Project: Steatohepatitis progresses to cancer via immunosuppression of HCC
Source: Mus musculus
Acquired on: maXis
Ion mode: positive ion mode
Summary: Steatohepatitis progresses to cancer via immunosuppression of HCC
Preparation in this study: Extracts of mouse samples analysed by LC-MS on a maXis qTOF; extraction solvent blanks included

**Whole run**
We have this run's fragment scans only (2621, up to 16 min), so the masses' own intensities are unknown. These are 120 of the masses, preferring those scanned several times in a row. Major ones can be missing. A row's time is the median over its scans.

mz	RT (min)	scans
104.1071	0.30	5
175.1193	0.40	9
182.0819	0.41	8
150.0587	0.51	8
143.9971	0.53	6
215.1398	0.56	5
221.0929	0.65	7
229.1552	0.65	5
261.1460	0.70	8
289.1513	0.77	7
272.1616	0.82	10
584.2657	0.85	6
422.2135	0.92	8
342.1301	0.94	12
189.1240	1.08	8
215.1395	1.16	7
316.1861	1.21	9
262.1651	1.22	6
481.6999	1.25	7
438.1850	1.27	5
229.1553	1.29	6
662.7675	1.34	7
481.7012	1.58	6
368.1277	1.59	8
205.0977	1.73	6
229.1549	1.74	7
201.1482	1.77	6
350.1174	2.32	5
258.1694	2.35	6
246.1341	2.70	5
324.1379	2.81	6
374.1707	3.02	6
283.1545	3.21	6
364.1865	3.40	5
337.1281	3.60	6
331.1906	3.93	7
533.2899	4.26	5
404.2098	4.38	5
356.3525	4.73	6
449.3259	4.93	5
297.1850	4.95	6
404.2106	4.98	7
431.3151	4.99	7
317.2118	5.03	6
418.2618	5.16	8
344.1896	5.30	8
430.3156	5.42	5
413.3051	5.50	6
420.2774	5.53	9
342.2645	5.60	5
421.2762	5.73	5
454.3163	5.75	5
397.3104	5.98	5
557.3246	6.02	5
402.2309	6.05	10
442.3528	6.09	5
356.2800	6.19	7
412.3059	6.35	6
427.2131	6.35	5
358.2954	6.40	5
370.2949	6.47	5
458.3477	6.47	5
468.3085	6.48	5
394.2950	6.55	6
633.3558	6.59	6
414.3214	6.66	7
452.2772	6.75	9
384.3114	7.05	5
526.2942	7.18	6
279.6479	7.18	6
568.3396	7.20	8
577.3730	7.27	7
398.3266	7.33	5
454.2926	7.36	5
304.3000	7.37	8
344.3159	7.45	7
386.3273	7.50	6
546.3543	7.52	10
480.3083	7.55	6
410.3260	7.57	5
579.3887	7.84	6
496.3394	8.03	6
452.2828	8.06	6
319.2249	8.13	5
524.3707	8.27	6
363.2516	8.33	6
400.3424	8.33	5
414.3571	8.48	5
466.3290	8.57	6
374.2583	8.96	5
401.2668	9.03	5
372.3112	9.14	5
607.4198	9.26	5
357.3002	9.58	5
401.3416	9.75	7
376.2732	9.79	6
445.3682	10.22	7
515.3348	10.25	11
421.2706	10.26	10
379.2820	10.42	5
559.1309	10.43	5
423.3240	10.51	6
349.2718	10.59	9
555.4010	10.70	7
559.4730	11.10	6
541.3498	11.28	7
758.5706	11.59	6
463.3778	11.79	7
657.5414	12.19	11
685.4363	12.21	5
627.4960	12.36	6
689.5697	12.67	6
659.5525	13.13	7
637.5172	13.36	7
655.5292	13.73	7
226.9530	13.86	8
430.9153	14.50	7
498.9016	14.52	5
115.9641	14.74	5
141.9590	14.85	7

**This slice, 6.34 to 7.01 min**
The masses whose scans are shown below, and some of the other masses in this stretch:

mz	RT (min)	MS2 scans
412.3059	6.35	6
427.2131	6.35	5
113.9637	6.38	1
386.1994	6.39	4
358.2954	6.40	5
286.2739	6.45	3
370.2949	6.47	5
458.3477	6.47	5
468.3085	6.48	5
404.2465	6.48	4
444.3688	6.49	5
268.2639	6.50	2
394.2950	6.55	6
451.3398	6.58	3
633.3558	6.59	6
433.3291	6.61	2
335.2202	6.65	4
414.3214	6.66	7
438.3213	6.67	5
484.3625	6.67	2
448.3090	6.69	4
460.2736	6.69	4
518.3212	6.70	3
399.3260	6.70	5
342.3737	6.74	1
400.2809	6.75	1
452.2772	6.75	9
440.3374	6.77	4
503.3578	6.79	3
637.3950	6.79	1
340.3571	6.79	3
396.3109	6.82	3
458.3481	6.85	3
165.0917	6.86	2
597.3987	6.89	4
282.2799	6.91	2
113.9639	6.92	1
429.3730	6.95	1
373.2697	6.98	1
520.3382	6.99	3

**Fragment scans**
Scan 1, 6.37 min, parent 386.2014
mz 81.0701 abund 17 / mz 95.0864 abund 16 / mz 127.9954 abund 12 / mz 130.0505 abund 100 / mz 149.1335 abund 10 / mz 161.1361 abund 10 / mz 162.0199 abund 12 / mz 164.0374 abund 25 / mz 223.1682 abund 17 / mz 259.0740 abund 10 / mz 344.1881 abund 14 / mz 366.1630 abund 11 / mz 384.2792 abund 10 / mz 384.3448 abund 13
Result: Best ion formula, uncertain: C19H32NO5S+. A better scan would help confirm this. Confidence 0.83.
Fragment ions:
- 344.1881 = C17H30NO4S+ (C2H2O lost)
- 223.1682 = C14H23O2+
- 164.0374 = C5H10NO3S+
- 161.1361 = C9H21S+
- 149.1335 = C11H17+
- 130.0505 = C5H8NO3+
- 95.0864 = C7H11+
- 81.0701 = C6H9+

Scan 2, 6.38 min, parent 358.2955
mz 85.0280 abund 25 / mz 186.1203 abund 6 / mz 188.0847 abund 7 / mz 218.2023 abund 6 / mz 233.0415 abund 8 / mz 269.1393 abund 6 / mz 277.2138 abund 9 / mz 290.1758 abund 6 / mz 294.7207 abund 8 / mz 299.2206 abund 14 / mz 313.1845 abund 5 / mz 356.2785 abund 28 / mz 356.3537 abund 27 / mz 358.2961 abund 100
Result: Best ion formula, uncertain: C20H40NO4+. A better scan would help confirm this.

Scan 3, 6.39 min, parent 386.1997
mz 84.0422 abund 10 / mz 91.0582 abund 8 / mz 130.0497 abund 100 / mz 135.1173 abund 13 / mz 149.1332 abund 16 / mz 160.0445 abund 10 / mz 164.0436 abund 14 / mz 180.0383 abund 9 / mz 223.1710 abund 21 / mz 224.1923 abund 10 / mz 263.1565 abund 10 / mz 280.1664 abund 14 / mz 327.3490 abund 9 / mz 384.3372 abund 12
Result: Best ion formula, uncertain: C19H32NO5S+. A better scan would help confirm this. Confidence 0.85.
Fragment ions:
- 223.1710 = C14H23O2+
- 149.1332 = C11H17+
- 135.1173 = C10H15+
- 130.0497 = C5H8NO3+
- 91.0582 = C4H11S+

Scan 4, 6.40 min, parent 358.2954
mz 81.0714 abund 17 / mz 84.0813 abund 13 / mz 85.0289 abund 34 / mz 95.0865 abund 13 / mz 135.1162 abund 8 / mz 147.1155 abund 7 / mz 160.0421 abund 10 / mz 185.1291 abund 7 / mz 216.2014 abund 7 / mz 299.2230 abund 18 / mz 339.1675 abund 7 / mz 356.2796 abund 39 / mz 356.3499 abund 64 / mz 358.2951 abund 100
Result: Best ion formula, uncertain: C20H40NO4+. A better scan would help confirm this.

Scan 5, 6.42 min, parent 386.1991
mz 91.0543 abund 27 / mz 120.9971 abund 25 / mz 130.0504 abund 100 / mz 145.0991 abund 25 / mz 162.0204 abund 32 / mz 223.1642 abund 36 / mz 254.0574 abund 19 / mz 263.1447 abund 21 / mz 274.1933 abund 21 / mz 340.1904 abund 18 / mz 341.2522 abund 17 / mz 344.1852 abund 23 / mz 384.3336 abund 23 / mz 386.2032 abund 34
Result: Best ion formula, uncertain: C19H32NO5S+. A better scan would help confirm this. Confidence 0.86.
Fragment ions:
- 386.2032 = C19H32NO5S+ precursor
- 344.1852 = C17H30NO4S+ (C2H2O lost)
- 340.1904 = C18H30NO3S+ (CH2O2 lost)
- 263.1447 = C16H23OS+
- 162.0204 = C5H8NO3S+
- 130.0504 = C5H8NO3+
- 91.0543 = C7H7+

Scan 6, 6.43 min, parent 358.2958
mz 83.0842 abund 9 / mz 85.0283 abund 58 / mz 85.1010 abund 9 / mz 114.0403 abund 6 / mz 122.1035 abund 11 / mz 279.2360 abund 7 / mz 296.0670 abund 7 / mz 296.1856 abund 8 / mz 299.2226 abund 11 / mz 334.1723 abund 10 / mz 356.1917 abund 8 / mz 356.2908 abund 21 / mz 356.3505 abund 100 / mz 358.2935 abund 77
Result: Best ion formula, uncertain: C20H40NO4+. A better scan would help confirm this.

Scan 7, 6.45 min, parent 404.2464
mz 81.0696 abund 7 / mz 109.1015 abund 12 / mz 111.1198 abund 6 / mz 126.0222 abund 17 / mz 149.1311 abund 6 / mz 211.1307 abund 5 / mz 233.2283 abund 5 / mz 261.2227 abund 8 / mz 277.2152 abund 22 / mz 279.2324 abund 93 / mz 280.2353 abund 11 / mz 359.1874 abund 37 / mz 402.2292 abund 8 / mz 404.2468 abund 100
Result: A weak lead: FA 18:2;O amide of taurine, C20H37NO5S, [M+H]+. Confidence 0.82.
Fragment ions:
- 404.2468 = C20H38NO5S+ precursor
- 359.1874 = C18H31O5S+ (C2H7N lost)
- 279.2324 = C18H31O2+
- 277.2152 = C18H29O2+
- 233.2283 = C17H29+
- 211.1307 = C12H19O3+
- 149.1311 = C11H17+
- 126.0222 = C2H8NO3S+
- 109.1015 = C8H13+
- 81.0696 = C6H9+

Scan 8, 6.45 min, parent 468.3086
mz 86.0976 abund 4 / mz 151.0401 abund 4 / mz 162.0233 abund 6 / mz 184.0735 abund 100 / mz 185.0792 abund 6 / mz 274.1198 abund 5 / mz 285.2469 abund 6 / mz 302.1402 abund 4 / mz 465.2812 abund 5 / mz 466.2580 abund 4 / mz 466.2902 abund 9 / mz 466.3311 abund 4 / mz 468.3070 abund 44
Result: Best ion formula, uncertain: C22H47NO7P+. Confidence 0.90. Class: Glycerophospholipids.
Fragment ions:
- 468.3070 = C22H47NO7P+ precursor
- 184.0735 = C5H15NO4P+
- 151.0401 = C8H7O3+
- 86.0976 = C5H12N+

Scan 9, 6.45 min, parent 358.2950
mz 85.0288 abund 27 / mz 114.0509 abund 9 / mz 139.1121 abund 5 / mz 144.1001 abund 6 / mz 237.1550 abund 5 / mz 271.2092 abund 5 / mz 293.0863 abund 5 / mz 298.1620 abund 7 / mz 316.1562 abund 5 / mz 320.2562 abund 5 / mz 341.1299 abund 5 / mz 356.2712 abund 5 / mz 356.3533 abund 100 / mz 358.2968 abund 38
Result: Best ion formula, uncertain: C20H40NO4+. A better scan would help confirm this. Some main peaks are unassigned, so the spectrum may be mixed.

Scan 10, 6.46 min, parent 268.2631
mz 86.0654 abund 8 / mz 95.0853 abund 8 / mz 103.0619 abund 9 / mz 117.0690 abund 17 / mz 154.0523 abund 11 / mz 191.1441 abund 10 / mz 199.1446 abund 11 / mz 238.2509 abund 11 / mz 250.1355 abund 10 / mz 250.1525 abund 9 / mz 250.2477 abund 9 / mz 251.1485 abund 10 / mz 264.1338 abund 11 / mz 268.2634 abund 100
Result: Best ion formula, uncertain: C17H34NO+.

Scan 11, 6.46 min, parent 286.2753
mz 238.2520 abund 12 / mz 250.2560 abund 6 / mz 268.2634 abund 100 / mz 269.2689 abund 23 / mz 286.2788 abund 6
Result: [M+H]+ of C17H35NO2; a weak lead is 1-aminoheptadec-3-ene-1,2-diol, CCCCCCCCCCCCCC=CC(O)C(N)O or something close to it. Confidence 0.51.
Fragment ions:
- 268.2634 = C17H34NO+ (H2O lost)
- 238.2520 = C16H32N+ (CH4O2 lost)

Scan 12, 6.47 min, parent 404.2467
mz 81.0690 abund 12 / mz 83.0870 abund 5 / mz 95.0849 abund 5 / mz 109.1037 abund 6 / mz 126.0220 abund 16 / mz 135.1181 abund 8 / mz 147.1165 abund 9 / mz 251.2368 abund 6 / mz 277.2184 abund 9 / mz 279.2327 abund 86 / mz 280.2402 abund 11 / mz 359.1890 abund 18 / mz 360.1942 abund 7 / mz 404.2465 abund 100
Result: A weak lead: FA 18:2;O amide of taurine, C20H37NO5S, [M+H]+. Confidence 0.82.
Fragment ions:
- 404.2465 = C20H38NO5S+ precursor
- 359.1890 = C18H31O5S+ (C2H7N lost)
- 279.2327 = C18H31O2+
- 251.2368 = C17H31O+
- 147.1165 = C11H15+
- 135.1181 = C10H15+
- 126.0220 = C2H8NO3S+
- 95.0849 = C7H11+
- 83.0870 = C6H11+
- 81.0690 = C6H9+

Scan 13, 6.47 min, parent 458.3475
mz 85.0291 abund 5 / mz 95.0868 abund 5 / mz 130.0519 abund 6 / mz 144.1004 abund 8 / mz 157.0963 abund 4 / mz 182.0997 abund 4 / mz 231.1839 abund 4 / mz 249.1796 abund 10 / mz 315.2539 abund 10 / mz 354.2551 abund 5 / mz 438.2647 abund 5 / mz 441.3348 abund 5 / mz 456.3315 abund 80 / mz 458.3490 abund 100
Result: Best ion formula, uncertain: C25H48NO6+. A better scan would help confirm this.

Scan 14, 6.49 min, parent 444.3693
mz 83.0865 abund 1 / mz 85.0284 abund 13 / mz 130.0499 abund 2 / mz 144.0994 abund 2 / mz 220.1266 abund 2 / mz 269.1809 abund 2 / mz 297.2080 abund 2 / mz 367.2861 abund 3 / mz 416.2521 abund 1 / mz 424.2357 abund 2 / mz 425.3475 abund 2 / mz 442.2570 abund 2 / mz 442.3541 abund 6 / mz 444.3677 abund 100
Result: Best ion formula, uncertain: C25H50NO5+. Confidence 0.58.
Fragment ions:
- 444.3677 = C25H50NO5+ precursor
- 367.2861 = C22H39O4+
- 130.0499 = C5H8NO3+
- 85.0284 = C4H5O2+
- 83.0865 = C6H11+

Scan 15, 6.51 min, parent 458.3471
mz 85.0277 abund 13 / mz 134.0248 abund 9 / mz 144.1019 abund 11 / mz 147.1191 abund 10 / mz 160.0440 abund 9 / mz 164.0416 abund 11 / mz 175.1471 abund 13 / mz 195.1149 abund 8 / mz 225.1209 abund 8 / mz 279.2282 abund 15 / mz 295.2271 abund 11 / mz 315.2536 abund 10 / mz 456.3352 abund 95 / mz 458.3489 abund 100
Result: Best ion formula, uncertain: C25H48NO6+. A better scan would help confirm this.

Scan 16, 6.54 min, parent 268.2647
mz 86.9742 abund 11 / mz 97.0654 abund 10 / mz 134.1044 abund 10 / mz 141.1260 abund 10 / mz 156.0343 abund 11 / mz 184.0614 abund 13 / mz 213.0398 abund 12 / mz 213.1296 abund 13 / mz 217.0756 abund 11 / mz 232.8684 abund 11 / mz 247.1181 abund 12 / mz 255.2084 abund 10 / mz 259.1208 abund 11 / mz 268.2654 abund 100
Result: Best ion formula, uncertain: C17H34NO+. A better scan would help confirm this.

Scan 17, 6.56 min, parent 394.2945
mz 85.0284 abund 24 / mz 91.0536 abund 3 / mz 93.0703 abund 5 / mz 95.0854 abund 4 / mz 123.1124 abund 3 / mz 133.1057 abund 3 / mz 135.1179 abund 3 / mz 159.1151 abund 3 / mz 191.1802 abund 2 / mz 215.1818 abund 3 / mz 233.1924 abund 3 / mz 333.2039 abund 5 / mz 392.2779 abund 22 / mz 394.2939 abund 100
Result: Ion formula C23H40NO4+; adduct and structure open. Confidence 1.00. Class: Fatty Acyls.
Fragment ions:
- 394.2939 = C23H40NO4+ precursor
- 191.1802 = C14H23+
- 159.1151 = C12H15+
- 135.1179 = C10H15+
- 95.0854 = C7H11+
- 93.0703 = C7H9+
- 91.0536 = C7H7+
- 85.0284 = C4H5O2+

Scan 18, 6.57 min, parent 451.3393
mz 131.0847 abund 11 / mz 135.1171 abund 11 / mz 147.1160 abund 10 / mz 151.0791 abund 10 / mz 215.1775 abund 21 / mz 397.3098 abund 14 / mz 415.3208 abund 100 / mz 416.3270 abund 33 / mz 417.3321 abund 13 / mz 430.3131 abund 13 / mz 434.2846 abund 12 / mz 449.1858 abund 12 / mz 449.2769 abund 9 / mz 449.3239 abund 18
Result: Ion formula C27H47O5+; adduct and structure open. A better scan would help confirm this. Confidence 0.94.
Fragment ions:
- 415.3208 = C27H43O3+ (2 H2O lost)
- 397.3098 = C27H41O2+ (3 H2O lost)
- 215.1775 = C16H23+
- 147.1160 = C11H15+
- 135.1171 = C10H15+
- 131.0847 = C10H11+

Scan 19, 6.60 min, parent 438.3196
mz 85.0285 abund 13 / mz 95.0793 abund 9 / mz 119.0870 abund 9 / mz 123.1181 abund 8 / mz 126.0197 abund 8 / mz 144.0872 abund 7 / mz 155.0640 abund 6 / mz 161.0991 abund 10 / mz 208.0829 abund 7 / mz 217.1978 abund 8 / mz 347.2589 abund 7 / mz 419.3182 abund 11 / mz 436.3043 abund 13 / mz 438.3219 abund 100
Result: Best ion formula, uncertain: C25H44NO5+. A better scan would help confirm this.

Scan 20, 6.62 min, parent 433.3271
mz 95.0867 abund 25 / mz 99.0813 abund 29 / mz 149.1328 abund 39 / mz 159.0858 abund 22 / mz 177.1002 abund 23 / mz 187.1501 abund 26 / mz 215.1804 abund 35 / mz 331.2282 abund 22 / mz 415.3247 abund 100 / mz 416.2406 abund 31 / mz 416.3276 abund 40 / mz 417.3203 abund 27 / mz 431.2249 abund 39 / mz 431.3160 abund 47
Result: Ion formula C27H45O4+; adduct and structure open. A better scan would help confirm this.

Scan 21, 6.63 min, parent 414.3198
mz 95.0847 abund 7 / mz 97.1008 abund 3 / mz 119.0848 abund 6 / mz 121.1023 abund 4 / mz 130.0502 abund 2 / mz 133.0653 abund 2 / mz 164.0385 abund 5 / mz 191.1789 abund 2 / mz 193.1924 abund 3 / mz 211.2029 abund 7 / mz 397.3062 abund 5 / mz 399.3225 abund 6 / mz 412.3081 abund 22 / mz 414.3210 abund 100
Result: Best ion formula, uncertain: C23H44NO5+. A better scan would help confirm this.

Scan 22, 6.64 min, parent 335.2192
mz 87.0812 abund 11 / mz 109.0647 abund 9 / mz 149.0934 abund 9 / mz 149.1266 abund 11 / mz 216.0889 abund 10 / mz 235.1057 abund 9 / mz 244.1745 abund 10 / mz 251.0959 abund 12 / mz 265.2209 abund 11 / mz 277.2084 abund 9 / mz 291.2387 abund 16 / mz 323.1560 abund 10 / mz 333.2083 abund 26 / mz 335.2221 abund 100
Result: Best ion formula, uncertain: C20H31O4+. A better scan would help confirm this.

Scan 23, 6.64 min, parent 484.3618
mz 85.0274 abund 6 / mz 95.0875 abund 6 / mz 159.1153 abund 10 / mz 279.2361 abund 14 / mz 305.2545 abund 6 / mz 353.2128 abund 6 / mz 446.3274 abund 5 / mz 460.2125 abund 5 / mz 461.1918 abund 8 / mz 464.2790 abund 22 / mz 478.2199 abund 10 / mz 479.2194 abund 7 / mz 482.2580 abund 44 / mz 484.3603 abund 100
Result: Best ion formula, uncertain: C27H50NO6+. The call may need more than this one scan.

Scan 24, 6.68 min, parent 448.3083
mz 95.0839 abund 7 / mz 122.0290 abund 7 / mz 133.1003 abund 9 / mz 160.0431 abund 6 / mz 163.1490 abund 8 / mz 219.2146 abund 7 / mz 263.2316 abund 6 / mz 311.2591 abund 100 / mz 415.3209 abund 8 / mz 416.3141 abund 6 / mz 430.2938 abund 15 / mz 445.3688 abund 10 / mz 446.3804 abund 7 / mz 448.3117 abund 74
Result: Fragments with one fitting formula: 163.1490 C12H19+.

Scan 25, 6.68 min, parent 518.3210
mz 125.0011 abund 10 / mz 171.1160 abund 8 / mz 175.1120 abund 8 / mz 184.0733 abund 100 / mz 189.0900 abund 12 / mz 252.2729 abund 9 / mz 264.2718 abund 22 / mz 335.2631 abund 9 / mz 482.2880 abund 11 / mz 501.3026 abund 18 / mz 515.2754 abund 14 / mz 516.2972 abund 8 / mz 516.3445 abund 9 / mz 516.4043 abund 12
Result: A weak lead: LPC 18:3, C26H48NO7P, [M+H]+. A better scan would help confirm this. Confidence 0.54.
Fragment ions:
- 189.0900 = C12H13O2+
- 184.0733 = C5H15NO4P+
- 175.1120 = C12H15O+
- 171.1160 = C13H15+
- 125.0011 = C2H6O4P+

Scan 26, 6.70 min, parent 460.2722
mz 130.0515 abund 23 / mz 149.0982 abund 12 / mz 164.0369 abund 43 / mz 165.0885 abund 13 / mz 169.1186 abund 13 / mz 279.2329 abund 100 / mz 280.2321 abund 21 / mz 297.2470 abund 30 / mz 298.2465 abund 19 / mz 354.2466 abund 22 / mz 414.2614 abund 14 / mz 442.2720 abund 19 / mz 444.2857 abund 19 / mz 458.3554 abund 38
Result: Best ion formula, uncertain: C23H42NO6S+. A better scan would help confirm this. Confidence 0.81.
Fragment ions:
- 354.2466 = C20H36NO2S+
- 279.2329 = C18H31O2+
- 164.0369 = C5H10NO3S+
- 149.0982 = C7H17OS+

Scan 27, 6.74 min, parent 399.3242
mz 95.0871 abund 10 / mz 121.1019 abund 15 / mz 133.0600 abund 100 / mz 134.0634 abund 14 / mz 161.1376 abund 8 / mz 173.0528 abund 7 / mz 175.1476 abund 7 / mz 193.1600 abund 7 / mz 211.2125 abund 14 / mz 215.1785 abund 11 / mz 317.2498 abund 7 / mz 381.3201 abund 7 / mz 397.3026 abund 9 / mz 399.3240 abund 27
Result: Best ion formula, uncertain: C27H43O2+. A better scan would help confirm this. Some main peaks are unassigned, so the spectrum may be mixed.

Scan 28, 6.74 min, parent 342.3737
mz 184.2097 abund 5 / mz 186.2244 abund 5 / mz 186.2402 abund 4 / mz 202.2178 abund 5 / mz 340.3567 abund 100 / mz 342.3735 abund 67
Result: Best ion formula, uncertain: C22H48NO+.

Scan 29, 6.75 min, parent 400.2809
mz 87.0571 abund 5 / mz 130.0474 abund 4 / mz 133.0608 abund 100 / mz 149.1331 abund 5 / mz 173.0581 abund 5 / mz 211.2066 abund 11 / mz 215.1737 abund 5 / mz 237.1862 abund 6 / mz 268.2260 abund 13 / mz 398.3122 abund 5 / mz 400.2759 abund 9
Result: [M+H]+ of C20H37N3O5; a weak lead is CCCCCCCCCCCCCC(=O)NCC(=O)NC(CC(N)=O)C(=O)O or something close to it. Confidence 0.68. Class: Carboxylic acids and derivatives.
Fragment ions:
- 400.2759 = C20H38N3O5+ precursor
- 268.2260 = C16H30NO2+
- 237.1862 = C15H25O2+
- 215.1737 = C11H23N2O2+
- 211.2066 = C14H27O+
- 149.1331 = C11H17+
- 133.0608 = C4H9N2O3+

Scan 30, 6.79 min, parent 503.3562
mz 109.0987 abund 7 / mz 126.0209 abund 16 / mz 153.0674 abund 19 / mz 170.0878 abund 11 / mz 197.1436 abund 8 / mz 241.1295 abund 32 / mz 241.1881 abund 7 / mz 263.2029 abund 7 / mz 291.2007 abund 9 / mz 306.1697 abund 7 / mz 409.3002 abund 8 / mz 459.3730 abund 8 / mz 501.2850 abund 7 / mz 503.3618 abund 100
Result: Unassigned.

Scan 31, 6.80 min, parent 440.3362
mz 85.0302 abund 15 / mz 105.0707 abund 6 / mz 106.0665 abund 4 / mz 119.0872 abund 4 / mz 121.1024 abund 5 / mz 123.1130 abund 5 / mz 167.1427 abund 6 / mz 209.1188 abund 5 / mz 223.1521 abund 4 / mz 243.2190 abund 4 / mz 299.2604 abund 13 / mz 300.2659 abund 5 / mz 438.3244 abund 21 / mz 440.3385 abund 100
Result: Best ion formula, uncertain: C25H46NO5+. A better scan would help confirm this.

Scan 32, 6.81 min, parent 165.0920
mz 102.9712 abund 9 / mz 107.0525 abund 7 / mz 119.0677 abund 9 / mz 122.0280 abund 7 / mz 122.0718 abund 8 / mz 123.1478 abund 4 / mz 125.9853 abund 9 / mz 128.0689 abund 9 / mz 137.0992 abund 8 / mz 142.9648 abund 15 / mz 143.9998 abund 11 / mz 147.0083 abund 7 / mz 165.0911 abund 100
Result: Best ion formula, uncertain: C10H13O2+. A better scan would help confirm this.

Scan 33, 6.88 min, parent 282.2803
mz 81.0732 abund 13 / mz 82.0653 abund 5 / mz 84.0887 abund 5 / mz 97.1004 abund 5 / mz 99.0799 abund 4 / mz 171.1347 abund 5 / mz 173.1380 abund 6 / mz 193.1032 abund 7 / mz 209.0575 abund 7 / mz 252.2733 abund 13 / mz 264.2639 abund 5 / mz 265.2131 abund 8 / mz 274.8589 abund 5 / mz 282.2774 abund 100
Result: Ion formula C18H36NO+; adduct and structure open. A better scan would help confirm this.

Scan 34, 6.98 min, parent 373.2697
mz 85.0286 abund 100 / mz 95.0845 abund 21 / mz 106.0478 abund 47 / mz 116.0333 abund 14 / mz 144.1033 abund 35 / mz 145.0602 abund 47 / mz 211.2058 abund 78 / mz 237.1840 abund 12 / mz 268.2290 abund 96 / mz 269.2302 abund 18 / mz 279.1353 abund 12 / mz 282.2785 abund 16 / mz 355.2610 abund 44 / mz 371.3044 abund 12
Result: Best ion formula, uncertain: C19H37N2O5+. Confidence 0.69.
Fragment ions:
- 355.2610 = C19H35N2O4+ (H2O lost)
- 282.2785 = C18H36NO+ (CHNO4 lost)
- 268.2290 = C16H30NO2+
- 237.1840 = C15H25O2+
- 211.2058 = C14H27O+
- 145.0602 = C5H9N2O3+
- 144.1033 = C7H14NO2+
- 116.0333 = C4H6NO3+
- 95.0845 = C7H11+
- 85.0286 = C4H5O2+
Ranked candidates for C19H36N2O5 [M+H]+:
- 0.34 CCCCCCCCCCCCCC(=O)NCC(=O)NC(CO)C(=O)O
- 0.04 CC(C)CCCCCCCCCCC(=O)NCC(=O)NC(CO)C(=O)O (in silico)
- 0.62 something else

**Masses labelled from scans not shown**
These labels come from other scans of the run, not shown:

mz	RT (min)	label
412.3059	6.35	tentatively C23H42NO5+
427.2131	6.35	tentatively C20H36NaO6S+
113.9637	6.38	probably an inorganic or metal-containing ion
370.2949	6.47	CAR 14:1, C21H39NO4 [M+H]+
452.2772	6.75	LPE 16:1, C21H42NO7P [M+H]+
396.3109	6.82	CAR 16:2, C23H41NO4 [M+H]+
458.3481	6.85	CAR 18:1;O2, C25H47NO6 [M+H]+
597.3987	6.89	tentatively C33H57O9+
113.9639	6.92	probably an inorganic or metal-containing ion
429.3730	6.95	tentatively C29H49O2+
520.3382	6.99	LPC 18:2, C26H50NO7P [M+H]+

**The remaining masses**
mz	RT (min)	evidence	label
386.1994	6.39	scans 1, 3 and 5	tentatively C19H32NO5S+
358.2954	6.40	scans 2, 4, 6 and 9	tentatively C20H40NO4+
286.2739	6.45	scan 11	tentatively 1-aminoheptadec-3-ene-1,2-diol or an isomer, C17H35NO2 [M+H]+
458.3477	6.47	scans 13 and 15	tentatively C25H48NO6+
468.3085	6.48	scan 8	tentatively C22H47NO7P+
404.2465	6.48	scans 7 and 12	tentatively FA 18:2;O amide of taurine, C20H37NO5S [M+H]+
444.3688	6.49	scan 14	tentatively C25H50NO5+
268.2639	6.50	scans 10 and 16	tentatively C17H34NO+
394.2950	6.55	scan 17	C23H40NO4+
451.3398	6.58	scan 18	probably C27H47O5+
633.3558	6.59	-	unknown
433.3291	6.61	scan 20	probably C27H45O4+
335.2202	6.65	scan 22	tentatively C20H31O4+
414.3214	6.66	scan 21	tentatively C23H44NO5+
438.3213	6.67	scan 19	tentatively C25H44NO5+
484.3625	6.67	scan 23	tentatively C27H50NO6+
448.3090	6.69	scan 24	unknown
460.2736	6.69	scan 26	tentatively C23H42NO6S+
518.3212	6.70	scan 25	tentatively LPC 18:3, C26H48NO7P [M+H]+
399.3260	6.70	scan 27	tentatively C27H43O2+ (the spectrum may be mixed)
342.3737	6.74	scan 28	tentatively C22H48NO+
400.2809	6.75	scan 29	tentatively CCCCCCCCCCCCCC(=O)NCC(=O)NC(CC(N)=O)C(=O)O or an isomer, C20H37N3O5 [M+H]+
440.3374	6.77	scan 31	tentatively C25H46NO5+
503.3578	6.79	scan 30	unknown
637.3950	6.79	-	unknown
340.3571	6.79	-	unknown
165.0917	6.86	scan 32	tentatively C10H13O2+
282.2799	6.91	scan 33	probably C18H36NO+
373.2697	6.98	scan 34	tentatively C19H37N2O5+